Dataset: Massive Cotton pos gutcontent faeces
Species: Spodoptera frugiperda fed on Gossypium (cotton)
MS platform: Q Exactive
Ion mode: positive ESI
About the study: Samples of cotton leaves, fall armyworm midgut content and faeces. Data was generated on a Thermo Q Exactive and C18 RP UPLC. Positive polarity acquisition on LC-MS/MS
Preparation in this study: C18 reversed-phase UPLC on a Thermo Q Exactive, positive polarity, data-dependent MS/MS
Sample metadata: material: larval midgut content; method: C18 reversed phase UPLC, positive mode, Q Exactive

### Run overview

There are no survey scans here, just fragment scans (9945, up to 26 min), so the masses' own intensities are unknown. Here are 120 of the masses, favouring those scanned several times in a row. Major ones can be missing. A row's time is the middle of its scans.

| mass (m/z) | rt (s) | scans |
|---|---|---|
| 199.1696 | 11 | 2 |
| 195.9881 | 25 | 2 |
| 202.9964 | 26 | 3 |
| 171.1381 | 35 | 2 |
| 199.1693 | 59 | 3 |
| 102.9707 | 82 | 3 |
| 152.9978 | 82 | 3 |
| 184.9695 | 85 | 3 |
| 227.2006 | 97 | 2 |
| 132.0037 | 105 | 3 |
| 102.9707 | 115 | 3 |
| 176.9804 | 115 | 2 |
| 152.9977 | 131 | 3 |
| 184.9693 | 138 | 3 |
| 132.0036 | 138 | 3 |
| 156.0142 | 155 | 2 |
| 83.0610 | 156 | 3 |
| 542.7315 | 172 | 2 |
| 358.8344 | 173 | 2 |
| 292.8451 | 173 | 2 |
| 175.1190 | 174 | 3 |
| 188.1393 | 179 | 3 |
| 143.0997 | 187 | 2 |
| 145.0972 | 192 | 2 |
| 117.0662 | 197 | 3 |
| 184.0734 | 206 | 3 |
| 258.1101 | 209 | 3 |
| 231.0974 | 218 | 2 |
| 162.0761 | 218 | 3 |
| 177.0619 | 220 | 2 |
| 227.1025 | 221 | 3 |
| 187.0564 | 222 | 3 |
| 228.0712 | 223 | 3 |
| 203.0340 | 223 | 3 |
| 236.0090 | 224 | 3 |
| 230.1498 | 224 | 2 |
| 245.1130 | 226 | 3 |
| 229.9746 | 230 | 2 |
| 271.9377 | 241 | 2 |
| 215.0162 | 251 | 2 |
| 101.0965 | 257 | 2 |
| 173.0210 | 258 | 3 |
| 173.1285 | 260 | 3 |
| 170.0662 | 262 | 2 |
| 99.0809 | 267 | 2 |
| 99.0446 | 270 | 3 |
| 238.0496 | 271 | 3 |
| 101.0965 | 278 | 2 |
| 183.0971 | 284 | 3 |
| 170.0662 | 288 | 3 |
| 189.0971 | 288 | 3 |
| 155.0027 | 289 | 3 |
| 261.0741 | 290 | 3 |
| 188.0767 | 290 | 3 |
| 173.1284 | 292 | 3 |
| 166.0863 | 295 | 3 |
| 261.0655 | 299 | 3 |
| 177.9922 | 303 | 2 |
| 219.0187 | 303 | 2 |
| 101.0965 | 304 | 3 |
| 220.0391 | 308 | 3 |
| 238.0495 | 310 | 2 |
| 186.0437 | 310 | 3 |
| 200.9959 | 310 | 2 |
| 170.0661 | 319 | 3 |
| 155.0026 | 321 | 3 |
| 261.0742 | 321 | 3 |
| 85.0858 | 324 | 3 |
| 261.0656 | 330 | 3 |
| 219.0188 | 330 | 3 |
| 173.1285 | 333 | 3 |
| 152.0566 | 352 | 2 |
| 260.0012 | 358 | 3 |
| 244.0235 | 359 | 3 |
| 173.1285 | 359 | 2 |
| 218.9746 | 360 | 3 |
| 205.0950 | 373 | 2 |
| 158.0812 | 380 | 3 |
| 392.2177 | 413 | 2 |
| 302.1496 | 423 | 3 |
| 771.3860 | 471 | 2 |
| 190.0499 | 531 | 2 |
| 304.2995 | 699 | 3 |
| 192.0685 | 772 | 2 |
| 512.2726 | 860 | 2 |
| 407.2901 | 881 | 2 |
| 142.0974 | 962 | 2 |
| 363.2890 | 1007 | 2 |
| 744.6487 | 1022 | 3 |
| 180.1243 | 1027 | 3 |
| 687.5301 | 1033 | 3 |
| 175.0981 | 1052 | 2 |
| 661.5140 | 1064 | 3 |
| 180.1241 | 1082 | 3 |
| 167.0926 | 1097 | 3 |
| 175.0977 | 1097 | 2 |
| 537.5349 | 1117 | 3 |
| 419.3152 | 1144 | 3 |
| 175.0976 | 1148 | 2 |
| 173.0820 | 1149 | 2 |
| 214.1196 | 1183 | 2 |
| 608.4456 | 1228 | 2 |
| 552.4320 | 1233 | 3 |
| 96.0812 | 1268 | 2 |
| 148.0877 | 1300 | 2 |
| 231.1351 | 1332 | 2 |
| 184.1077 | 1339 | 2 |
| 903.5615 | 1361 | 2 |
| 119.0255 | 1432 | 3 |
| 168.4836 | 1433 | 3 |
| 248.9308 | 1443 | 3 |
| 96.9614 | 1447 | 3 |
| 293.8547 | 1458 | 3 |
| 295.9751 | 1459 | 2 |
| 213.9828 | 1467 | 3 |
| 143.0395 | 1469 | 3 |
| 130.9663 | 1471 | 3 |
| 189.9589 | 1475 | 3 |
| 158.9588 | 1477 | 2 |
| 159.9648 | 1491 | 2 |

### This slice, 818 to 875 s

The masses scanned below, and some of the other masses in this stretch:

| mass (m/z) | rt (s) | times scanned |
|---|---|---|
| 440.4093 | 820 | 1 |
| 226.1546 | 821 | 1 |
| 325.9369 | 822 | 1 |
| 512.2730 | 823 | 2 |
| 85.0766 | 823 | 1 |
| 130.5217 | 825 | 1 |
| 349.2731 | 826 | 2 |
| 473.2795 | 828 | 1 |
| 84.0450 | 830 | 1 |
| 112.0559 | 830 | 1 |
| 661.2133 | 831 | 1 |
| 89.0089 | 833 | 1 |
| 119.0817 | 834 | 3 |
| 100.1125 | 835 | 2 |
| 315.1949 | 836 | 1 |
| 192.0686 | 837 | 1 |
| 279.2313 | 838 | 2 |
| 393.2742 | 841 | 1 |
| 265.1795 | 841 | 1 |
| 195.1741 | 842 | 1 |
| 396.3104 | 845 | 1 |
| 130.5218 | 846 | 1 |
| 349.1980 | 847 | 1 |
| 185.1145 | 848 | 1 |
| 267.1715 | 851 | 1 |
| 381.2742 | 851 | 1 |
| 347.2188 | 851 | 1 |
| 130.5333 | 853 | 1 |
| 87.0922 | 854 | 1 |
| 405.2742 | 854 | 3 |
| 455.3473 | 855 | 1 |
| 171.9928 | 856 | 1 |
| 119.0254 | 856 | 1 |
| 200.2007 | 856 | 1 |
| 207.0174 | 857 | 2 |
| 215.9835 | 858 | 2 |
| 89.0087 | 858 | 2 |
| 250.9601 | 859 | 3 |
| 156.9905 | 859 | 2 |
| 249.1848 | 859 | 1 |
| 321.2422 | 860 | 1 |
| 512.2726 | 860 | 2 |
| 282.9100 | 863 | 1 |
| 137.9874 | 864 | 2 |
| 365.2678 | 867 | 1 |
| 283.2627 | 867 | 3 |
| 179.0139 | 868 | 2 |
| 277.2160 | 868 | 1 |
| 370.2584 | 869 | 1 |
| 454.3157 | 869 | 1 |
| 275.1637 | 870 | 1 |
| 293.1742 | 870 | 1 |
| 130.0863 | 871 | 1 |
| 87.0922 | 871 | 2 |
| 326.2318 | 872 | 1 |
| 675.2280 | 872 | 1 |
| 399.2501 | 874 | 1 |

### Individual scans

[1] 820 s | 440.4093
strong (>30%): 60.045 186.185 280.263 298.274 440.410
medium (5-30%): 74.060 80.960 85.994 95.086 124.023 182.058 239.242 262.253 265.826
Composition C27H54NO3+; not identified further. Estimated probability 0.93.
Annotated peaks: m/z 60.045 C2H6NO+; m/z 74.060 C3H8NO+; m/z 95.086 C7H11+; m/z 186.185 C11H24NO+; m/z 280.263 C18H34NO+; m/z 298.274 C18H36NO2+; m/z 440.410 C27H54NO3+ (precursor)

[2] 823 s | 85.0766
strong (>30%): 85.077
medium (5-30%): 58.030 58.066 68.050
Likely formula C4H8N2 ([M+H]+, ion C4H9N2+). Estimated probability 0.84.
Annotated peaks: m/z 58.066 C3H8N+ (HCN lost); m/z 68.050 C4H6N+ (NH3 lost); m/z 85.077 C4H9N2+ (precursor)

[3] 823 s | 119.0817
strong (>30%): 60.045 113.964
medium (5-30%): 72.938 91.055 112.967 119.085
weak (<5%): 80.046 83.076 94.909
Ion formula probably C4H11N2O2+. Some main peaks are unassigned, so the spectrum may be mixed.

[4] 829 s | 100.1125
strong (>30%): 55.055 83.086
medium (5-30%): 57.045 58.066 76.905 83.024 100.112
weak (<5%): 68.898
Ion formula probably C6H14N+. Estimated probability 0.88. Class: Organonitrogen compounds.
Annotated peaks: m/z 55.055 C4H7+ (C2H7N lost); m/z 58.066 C3H8N+ (C3H6 lost); m/z 83.086 C6H11+ (NH3 lost); m/z 100.112 C6H14N+ (precursor)

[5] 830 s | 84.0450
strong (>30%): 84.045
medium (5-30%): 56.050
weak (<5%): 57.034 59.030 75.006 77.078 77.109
Neutral losses: CO to 56.050. Small ions: 57.034 C3H5O+, 56.050 C3H6N+.

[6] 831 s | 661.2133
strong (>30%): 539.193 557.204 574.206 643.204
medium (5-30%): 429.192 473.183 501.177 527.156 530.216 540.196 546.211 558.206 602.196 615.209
Formula only (level 4): C30H36ClF3N2O9, [M+H]+.
Annotated peaks: m/z 539.193 C27H31ClF3N2O4+; m/z 540.196 C27H33ClF2NO6+; m/z 546.211 C29H31F3NO6+; m/z 557.204 C27H33ClF3N2O5+; m/z 602.196 C28H35ClF2NO9+ (C2H2FN lost); m/z 615.209 C29H35ClF3N2O7+ (CH2O2 lost); m/z 643.204 C30H35ClF3N2O8+ (H2O lost)

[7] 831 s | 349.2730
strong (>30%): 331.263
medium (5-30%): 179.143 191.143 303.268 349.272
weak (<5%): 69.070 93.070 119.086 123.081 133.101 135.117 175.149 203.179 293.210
Composition C22H37O3+; not identified further. Estimated probability 1.00.
Candidates for C22H36O3 [M+H]+, with the chance of each: CC=Cc1oc(CCCCCCCCCCCCC(=O)O)c(C)c1C (in silico) (0.06); CCCC=Cc1oc(CCCCCCCCCCC(=O)O)c(C)c1C (0.06); other (0.88)
Annotated peaks: m/z 69.070 C5H9+; m/z 133.101 C10H13+; m/z 179.143 C12H19O+; m/z 191.143 C13H19O+; m/z 303.268 C21H35O+ (CH2O2 lost); m/z 331.263 C22H35O2+ (H2O lost); m/z 349.272 C22H37O3+ (precursor)

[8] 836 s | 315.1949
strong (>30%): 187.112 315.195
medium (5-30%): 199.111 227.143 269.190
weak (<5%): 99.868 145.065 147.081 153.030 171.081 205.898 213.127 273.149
[M+H]+ of 1,4a-dimethyl-9-oxo-7-propan-2-yl-3,4,10,10a-tetrahydro-2H-phenanthrene-1-carboxylic acid (C20H26O3); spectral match. CC(C)c1ccc2c(c1)C(=O)CC1C(C)(C(=O)O)CCCC21C.
Annotated peaks: m/z 145.065 C10H9O+; m/z 147.081 C10H11O+; m/z 171.081 C12H11O+; m/z 187.112 C13H15O+; m/z 199.111 C14H15O+; m/z 213.127 C15H17O+; m/z 227.143 C16H19O+ (C4H8O2 lost); m/z 269.190 C19H25O+ (CH2O2 lost); m/z 273.149 C17H21O3+ (C3H6 lost); m/z 315.195 C20H27O3+ (precursor)

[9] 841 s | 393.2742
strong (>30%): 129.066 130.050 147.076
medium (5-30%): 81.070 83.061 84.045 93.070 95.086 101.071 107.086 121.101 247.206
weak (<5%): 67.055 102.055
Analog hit: FA 19:2 amide of glutamine | [M+H]+ | delta -30.0470 | -C2H6. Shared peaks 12, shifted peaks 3. So [M+H]+ of C22H36N2O4.
Annotated peaks: m/z 67.055 C5H7+; m/z 81.070 C6H9+; m/z 83.061 C4H7N2+; m/z 84.045 C4H6NO+; m/z 93.070 C7H9+; m/z 95.086 C7H11+; m/z 101.071 C4H9N2O+; m/z 102.055 C4H8NO2+; m/z 107.086 C8H11+; m/z 121.101 C9H13+; m/z 129.066 C5H9N2O2+; m/z 130.050 C5H8NO3+; m/z 147.076 C5H11N2O3+; m/z 247.206 C17H27O+

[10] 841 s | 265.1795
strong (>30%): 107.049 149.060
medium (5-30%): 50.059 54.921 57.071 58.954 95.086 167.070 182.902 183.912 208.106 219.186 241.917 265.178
Likely formula C16H24O3 ([M+H]+, ion C16H25O3+). Estimated probability 0.97.
Candidates for C16H24O3 [M+H]+, with the chance of each: CCCCCCCOC(=O)CCc1ccc(O)cc1 (in silico) (0.15); other (0.85)
Annotated peaks: m/z 57.071 C4H9+; m/z 95.086 C7H11+; m/z 107.049 C7H7O+; m/z 149.060 C9H9O2+; m/z 167.070 C9H11O3+ (C7H14 lost); m/z 265.178 C16H25O3+ (precursor)

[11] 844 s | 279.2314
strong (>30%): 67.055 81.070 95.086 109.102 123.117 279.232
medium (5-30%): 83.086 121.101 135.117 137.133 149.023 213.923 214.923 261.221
Composition C18H31O2+; not identified further. Estimated probability 1.00. Class: Fatty Acyls.
Annotated peaks: m/z 67.055 C5H7+; m/z 81.070 C6H9+; m/z 83.086 C6H11+; m/z 95.086 C7H11+; m/z 109.102 C8H13+; m/z 121.101 C9H13+; m/z 123.117 C9H15+; m/z 135.117 C10H15+; m/z 137.133 C10H17+; m/z 261.221 C18H29O+ (H2O lost); m/z 279.232 C18H31O2+ (precursor)

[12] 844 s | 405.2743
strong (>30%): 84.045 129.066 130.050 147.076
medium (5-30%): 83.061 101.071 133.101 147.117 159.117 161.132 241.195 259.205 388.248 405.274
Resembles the [M+H]+ spectrum of FA 20:4 amide of glutamine (m/z 433.3061); the precursor differs by -C2H4. 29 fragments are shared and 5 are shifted. So [M+H]+ of C23H36N2O4. Likely change: C2H4 fewer (chain two carbons shorter). The link is tentative.
Annotated peaks: m/z 83.061 C4H7N2+; m/z 84.045 C4H6NO+; m/z 101.071 C4H9N2O+; m/z 129.066 C5H9N2O2+; m/z 130.050 C5H8NO3+; m/z 133.101 C10H13+; m/z 147.076 C5H11N2O3+; m/z 147.117 C11H15+; m/z 159.117 C12H15+; m/z 161.132 C12H17+; m/z 241.195 C18H25+; m/z 259.205 C18H27O+; m/z 405.274 C23H37N2O4+ (precursor)

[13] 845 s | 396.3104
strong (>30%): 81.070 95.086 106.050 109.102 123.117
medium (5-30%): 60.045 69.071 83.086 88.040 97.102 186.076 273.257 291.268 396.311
Composition C23H42NO4+; not identified further. Estimated probability 0.99. Class: Carboxylic acids and derivatives.
Annotated peaks: m/z 60.045 C2H6NO+; m/z 69.071 C5H9+; m/z 81.070 C6H9+; m/z 83.086 C6H11+; m/z 88.040 C3H6NO2+; m/z 95.086 C7H11+; m/z 97.102 C7H13+; m/z 106.050 C3H8NO3+; m/z 109.102 C8H13+; m/z 123.117 C9H15+; m/z 186.076 C8H12NO4+; m/z 273.257 C20H33+; m/z 291.268 C20H35O+; m/z 396.311 C23H42NO4+ (precursor)

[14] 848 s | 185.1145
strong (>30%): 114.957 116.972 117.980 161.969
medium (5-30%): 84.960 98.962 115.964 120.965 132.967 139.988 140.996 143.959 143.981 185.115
Likely inorganic or metal-containing ion. Estimated probability 0.80.

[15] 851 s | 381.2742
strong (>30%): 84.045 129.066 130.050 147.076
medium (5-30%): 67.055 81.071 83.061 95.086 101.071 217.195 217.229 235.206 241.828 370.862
Composition C21H37N2O4+; not identified further. Estimated probability 0.98. Class: Carboxylic acids and derivatives.
Annotated peaks: m/z 67.055 C5H7+; m/z 81.071 C6H9+; m/z 83.061 C4H7N2+; m/z 84.045 C4H6NO+; m/z 95.086 C7H11+; m/z 101.071 C4H9N2O+; m/z 129.066 C5H9N2O2+; m/z 130.050 C5H8NO3+; m/z 147.076 C5H11N2O3+; m/z 217.195 C16H25+; m/z 217.229 C12H29N2O+; m/z 235.206 C16H27O+

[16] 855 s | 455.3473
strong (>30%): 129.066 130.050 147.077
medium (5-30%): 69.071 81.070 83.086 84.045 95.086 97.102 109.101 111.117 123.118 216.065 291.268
Small ions: 147.077 C5H11N2O3+, 130.050 C5H8NO3+, 129.066 C5H9N2O2+, 123.118 C9H15+, 111.117 C8H15+, 109.101 C8H13+, 97.102 C7H13+, 95.086 C7H11+, 84.045 C4H6NO+, 83.086 C6H11+, 81.070 C6H9+, 69.071 C5H9+.

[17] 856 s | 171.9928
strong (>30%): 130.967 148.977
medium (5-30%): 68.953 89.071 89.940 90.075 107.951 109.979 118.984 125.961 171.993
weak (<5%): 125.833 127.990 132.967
Likely inorganic or metal-containing ion. Estimated probability 0.80.

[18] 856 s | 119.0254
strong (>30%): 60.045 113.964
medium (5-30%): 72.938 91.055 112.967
Likely inorganic or metal-containing ion. Estimated probability 0.80.

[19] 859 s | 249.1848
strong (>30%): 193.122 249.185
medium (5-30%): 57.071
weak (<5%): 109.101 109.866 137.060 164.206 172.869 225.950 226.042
[M+H]+ of C16H24O2, probably 3',5'-Bis(tert-butyl)-4'-hydroxyacetophenone, CC(=O)c1cc(C(C)(C)C)c(O)c(C(C)(C)C)c1. Estimated probability 0.75.
Candidates for C16H24O2 [M+H]+, with the chance of each: 3',5'-Bis(tert-butyl)-4'-hydroxyacetophenone, CC(=O)c1cc(C(C)(C)C)c(O)c(C(C)(C)C)c1 (0.75); 1-(3,5-ditert-butyl-2-hydroxyphenyl)ethanone, CC(=O)c1cc(C(C)(C)C)cc(C(C)(C)C)c1O (0.03); 7-tert-butyl-2,2,8-trimethyl-3,4-dihydrochromen-6-ol, Cc1c2c(cc(O)c1C(C)(C)C)CCC(C)(C)O2 (0.03); other (0.19)
Annotated peaks: m/z 57.071 C4H9+ (piece *C(C)(C)C); m/z 109.101 C8H13+; m/z 137.060 C8H9O2+; m/z 193.122 C12H17O2+ (piece *c1cc(C(C)=O)cc(C(C)(C)C)c1O); m/z 249.185 C16H25O2+ (precursor)

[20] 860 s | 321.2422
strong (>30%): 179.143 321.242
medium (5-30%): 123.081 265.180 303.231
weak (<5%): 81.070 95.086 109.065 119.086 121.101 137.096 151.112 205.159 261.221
Composition C20H33O3+; not identified further. Estimated probability 1.00.
Annotated peaks: m/z 95.086 C7H11+; m/z 109.065 C7H9O+; m/z 119.086 C9H11+; m/z 121.101 C9H13+; m/z 123.081 C8H11O+; m/z 137.096 C9H13O+; m/z 151.112 C10H15O+; m/z 179.143 C12H19O+; m/z 261.221 C18H29O+ (C2H4O2 lost); m/z 265.180 C16H25O3+ (C4H8 lost); m/z 321.242 C20H33O3+ (precursor)

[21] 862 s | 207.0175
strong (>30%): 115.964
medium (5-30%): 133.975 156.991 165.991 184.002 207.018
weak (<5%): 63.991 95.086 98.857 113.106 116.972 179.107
Likely inorganic or metal-containing ion. Estimated probability 0.80.

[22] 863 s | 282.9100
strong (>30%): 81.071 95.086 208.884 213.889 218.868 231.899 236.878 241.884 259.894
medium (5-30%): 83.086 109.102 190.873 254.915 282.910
Likely inorganic or metal-containing ion. Estimated probability 0.80.

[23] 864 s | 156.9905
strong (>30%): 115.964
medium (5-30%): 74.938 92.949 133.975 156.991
Likely inorganic or metal-containing ion. Estimated probability 0.80.

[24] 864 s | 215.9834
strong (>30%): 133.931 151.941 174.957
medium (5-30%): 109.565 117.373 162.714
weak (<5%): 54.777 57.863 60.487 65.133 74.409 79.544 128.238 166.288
Likely inorganic or metal-containing ion. Estimated probability 0.80.

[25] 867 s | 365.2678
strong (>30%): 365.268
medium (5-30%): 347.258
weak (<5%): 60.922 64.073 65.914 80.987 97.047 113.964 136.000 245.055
Ion formula probably C22H37O4+.

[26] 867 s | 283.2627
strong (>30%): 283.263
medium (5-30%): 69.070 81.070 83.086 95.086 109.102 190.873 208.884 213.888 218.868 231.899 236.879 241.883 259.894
Ion formula probably C18H35O2+.

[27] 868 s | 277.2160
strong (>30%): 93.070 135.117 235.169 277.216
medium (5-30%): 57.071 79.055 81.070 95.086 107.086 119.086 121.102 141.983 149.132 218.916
Composition C18H29O2+; not identified further. Estimated probability 1.00. Class: Fatty Acyls.
Annotated peaks: m/z 57.071 C4H9+; m/z 79.055 C6H7+; m/z 81.070 C6H9+; m/z 93.070 C7H9+; m/z 95.086 C7H11+; m/z 107.086 C8H11+; m/z 119.086 C9H11+; m/z 121.102 C9H13+; m/z 135.117 C10H15+; m/z 149.132 C11H17+; m/z 235.169 C15H23O2+ (C3H6 lost); m/z 277.216 C18H29O2+ (precursor)

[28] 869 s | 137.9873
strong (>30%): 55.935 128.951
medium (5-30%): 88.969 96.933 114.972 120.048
Likely inorganic or metal-containing ion. Estimated probability 0.80.

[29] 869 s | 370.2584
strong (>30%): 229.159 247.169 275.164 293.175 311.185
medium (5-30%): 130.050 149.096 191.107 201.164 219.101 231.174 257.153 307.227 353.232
Likely formula C20H32O5 ([M+NH4]+, ion C20H36NO5+). Estimated probability 0.92.
Annotated peaks: m/z 149.096 C10H13O+; m/z 191.107 C12H15O2+; m/z 201.164 C15H21+; m/z 257.153 C17H21O2+; m/z 275.164 C17H23O3+; m/z 293.175 C17H25O4+; m/z 307.227 C19H31O3+ (CH5NO2 lost); m/z 311.185 C17H27O5+ (C3H9N lost)

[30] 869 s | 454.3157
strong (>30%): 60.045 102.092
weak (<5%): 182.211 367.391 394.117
Ion formula probably C25H44NO6+. Estimated probability 0.54.
Candidates for C25H40O6 [M+NH4]+, with the chance of each: Simvastatin acid, CCC(C)(C)C(=O)OC1CC(C)C=C2C=CC(C)C(CCC(O)CC(O)CC(=O)O)C21 (0.11); other (0.89)
Annotated peaks: m/z 60.045 C2H6NO+; m/z 102.092 C5H12NO+

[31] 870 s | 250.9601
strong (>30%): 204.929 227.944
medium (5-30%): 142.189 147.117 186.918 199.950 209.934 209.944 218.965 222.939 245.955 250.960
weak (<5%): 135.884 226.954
Likely inorganic or metal-containing ion. Estimated probability 0.80.

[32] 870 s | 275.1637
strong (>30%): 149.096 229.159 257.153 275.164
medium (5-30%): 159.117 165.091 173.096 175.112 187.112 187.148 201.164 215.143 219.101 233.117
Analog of Terrecyclic Acid (C=C1C(=O)CC2C3CCC(C(=O)O)C12CC3(C)C); mass difference +26.0157, +C2H2. 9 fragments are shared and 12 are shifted. Formula C17H22O3, [M+H]+. The formula is firmer than the structure.
Annotated peaks: m/z 149.096 C10H13O+; m/z 159.117 C12H15+; m/z 165.091 C10H13O2+; m/z 173.096 C12H13O+; m/z 175.112 C12H15O+; m/z 187.112 C13H15O+ (C4H8O2 lost); m/z 187.148 C14H19+ (C3H4O3 lost); m/z 201.164 C15H21+ (C2H2O3 lost); m/z 215.143 C15H19O+ (C2H4O2 lost); m/z 219.101 C13H15O3+ (C4H8 lost); m/z 229.159 C16H21O+ (CH2O2 lost); m/z 257.153 C17H21O2+ (H2O lost); m/z 275.164 C17H23O3+ (precursor)

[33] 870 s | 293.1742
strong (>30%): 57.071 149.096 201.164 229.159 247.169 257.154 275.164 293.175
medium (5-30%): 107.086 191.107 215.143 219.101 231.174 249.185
Composition C17H25O4+; not identified further. Estimated probability 1.00.
Annotated peaks: m/z 57.071 C4H9+; m/z 107.086 C8H11+; m/z 149.096 C10H13O+; m/z 191.107 C12H15O2+; m/z 201.164 C15H21+ (C2H4O4 lost); m/z 219.101 C13H15O3+ (C4H10O lost); m/z 229.159 C16H21O+ (CH2O2 + H2O lost); m/z 231.174 C16H23O+ (CH2O3 lost); m/z 247.169 C16H23O2+ (CH2O2 lost); m/z 249.185 C16H25O2+ (CO2 lost); m/z 257.154 C17H21O2+ (2 H2O lost); m/z 275.164 C17H23O3+ (H2O lost); m/z 293.175 C17H25O4+ (precursor)

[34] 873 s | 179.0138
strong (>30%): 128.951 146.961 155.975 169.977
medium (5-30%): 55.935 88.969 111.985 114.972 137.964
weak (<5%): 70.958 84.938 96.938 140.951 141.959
Likely inorganic or metal-containing ion. Estimated probability 0.80.

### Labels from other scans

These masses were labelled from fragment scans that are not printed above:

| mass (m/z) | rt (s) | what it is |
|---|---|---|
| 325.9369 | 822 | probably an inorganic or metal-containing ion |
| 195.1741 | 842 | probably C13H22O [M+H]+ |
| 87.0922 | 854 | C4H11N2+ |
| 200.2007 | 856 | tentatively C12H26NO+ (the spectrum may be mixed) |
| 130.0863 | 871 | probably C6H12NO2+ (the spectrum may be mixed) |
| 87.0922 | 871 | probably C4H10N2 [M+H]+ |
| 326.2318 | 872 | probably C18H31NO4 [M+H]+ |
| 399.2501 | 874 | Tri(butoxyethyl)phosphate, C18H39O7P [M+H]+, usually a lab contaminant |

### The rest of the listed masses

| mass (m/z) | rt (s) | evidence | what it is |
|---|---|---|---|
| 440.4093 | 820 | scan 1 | C27H54NO3+ |
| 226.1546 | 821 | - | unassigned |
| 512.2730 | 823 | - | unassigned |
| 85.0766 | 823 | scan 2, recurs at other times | probably C4H8N2 [M+H]+ (perhaps background, or a peak's tail) |
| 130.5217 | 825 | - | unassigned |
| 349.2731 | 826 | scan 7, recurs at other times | C22H37O3+ (perhaps background, or a peak's tail) |
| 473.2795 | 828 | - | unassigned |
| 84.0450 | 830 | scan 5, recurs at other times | unassigned (perhaps background, or a peak's tail) |
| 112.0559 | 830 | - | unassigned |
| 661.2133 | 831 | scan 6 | probably C30H36ClF3N2O9 [M+H]+ |
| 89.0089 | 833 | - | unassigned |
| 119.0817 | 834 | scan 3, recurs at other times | tentatively C4H11N2O2+ (the spectrum may be mixed) (perhaps background, or a peak's tail) |
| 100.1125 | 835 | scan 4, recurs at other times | tentatively C6H14N+ (perhaps background, or a peak's tail) |
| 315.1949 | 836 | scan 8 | putatively 1,4a-dimethyl-9-oxo-7-propan-2-yl-3,4,10,10a-tetrahydro-2H-phenanthrene-1-carboxylic acid, C20H26O3 [M+H]+ |
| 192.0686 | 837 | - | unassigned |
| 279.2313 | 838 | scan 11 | C18H31O2+ |
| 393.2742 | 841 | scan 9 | probably C22H36N2O4 [M+H]+ |
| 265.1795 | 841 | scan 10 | probably C16H24O3 [M+H]+ |
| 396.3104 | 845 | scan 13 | C23H42NO4+ |
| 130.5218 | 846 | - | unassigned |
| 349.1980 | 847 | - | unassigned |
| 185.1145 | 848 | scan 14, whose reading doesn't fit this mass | unassigned |
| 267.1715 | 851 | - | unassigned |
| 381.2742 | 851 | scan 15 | C21H37N2O4+ |
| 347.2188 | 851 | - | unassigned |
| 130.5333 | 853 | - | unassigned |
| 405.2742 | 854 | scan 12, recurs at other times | probably C23H36N2O4 [M+H]+ (perhaps background, or a peak's tail) |
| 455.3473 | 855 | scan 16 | unassigned |
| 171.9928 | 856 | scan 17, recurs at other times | probably an inorganic or metal-containing ion (perhaps background, or a peak's tail) |
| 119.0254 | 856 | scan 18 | probably an inorganic or metal-containing ion |
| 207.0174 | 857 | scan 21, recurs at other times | probably an inorganic or metal-containing ion (perhaps background, or a peak's tail) |
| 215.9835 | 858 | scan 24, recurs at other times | probably an inorganic or metal-containing ion (perhaps background, or a peak's tail) |
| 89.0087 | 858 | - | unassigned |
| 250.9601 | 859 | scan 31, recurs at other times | probably an inorganic or metal-containing ion (perhaps background, or a peak's tail) |
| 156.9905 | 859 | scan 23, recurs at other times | probably an inorganic or metal-containing ion (perhaps background, or a peak's tail) |
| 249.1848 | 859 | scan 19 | likely 3',5'-Bis(tert-butyl)-4'-hydroxyacetophenone, C16H24O2 [M+H]+, usually a lab contaminant |
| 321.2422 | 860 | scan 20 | C20H33O3+ |
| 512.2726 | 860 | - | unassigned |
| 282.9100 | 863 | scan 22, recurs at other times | probably an inorganic or metal-containing ion (perhaps background, or a peak's tail) |
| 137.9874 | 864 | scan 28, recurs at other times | probably an inorganic or metal-containing ion (perhaps background, or a peak's tail) |
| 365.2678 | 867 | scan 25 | tentatively C22H37O4+ |
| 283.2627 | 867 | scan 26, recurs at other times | tentatively C18H35O2+ (perhaps background, or a peak's tail) |
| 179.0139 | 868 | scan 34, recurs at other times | probably an inorganic or metal-containing ion (perhaps background, or a peak's tail) |
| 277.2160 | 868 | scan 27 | C18H29O2+ |
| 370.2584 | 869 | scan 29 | probably C20H32O5 [M+NH4]+ |
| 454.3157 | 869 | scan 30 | tentatively C25H44NO6+ |
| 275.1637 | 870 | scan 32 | probably C17H22O3 [M+H]+ |
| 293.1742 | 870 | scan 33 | C17H25O4+ |
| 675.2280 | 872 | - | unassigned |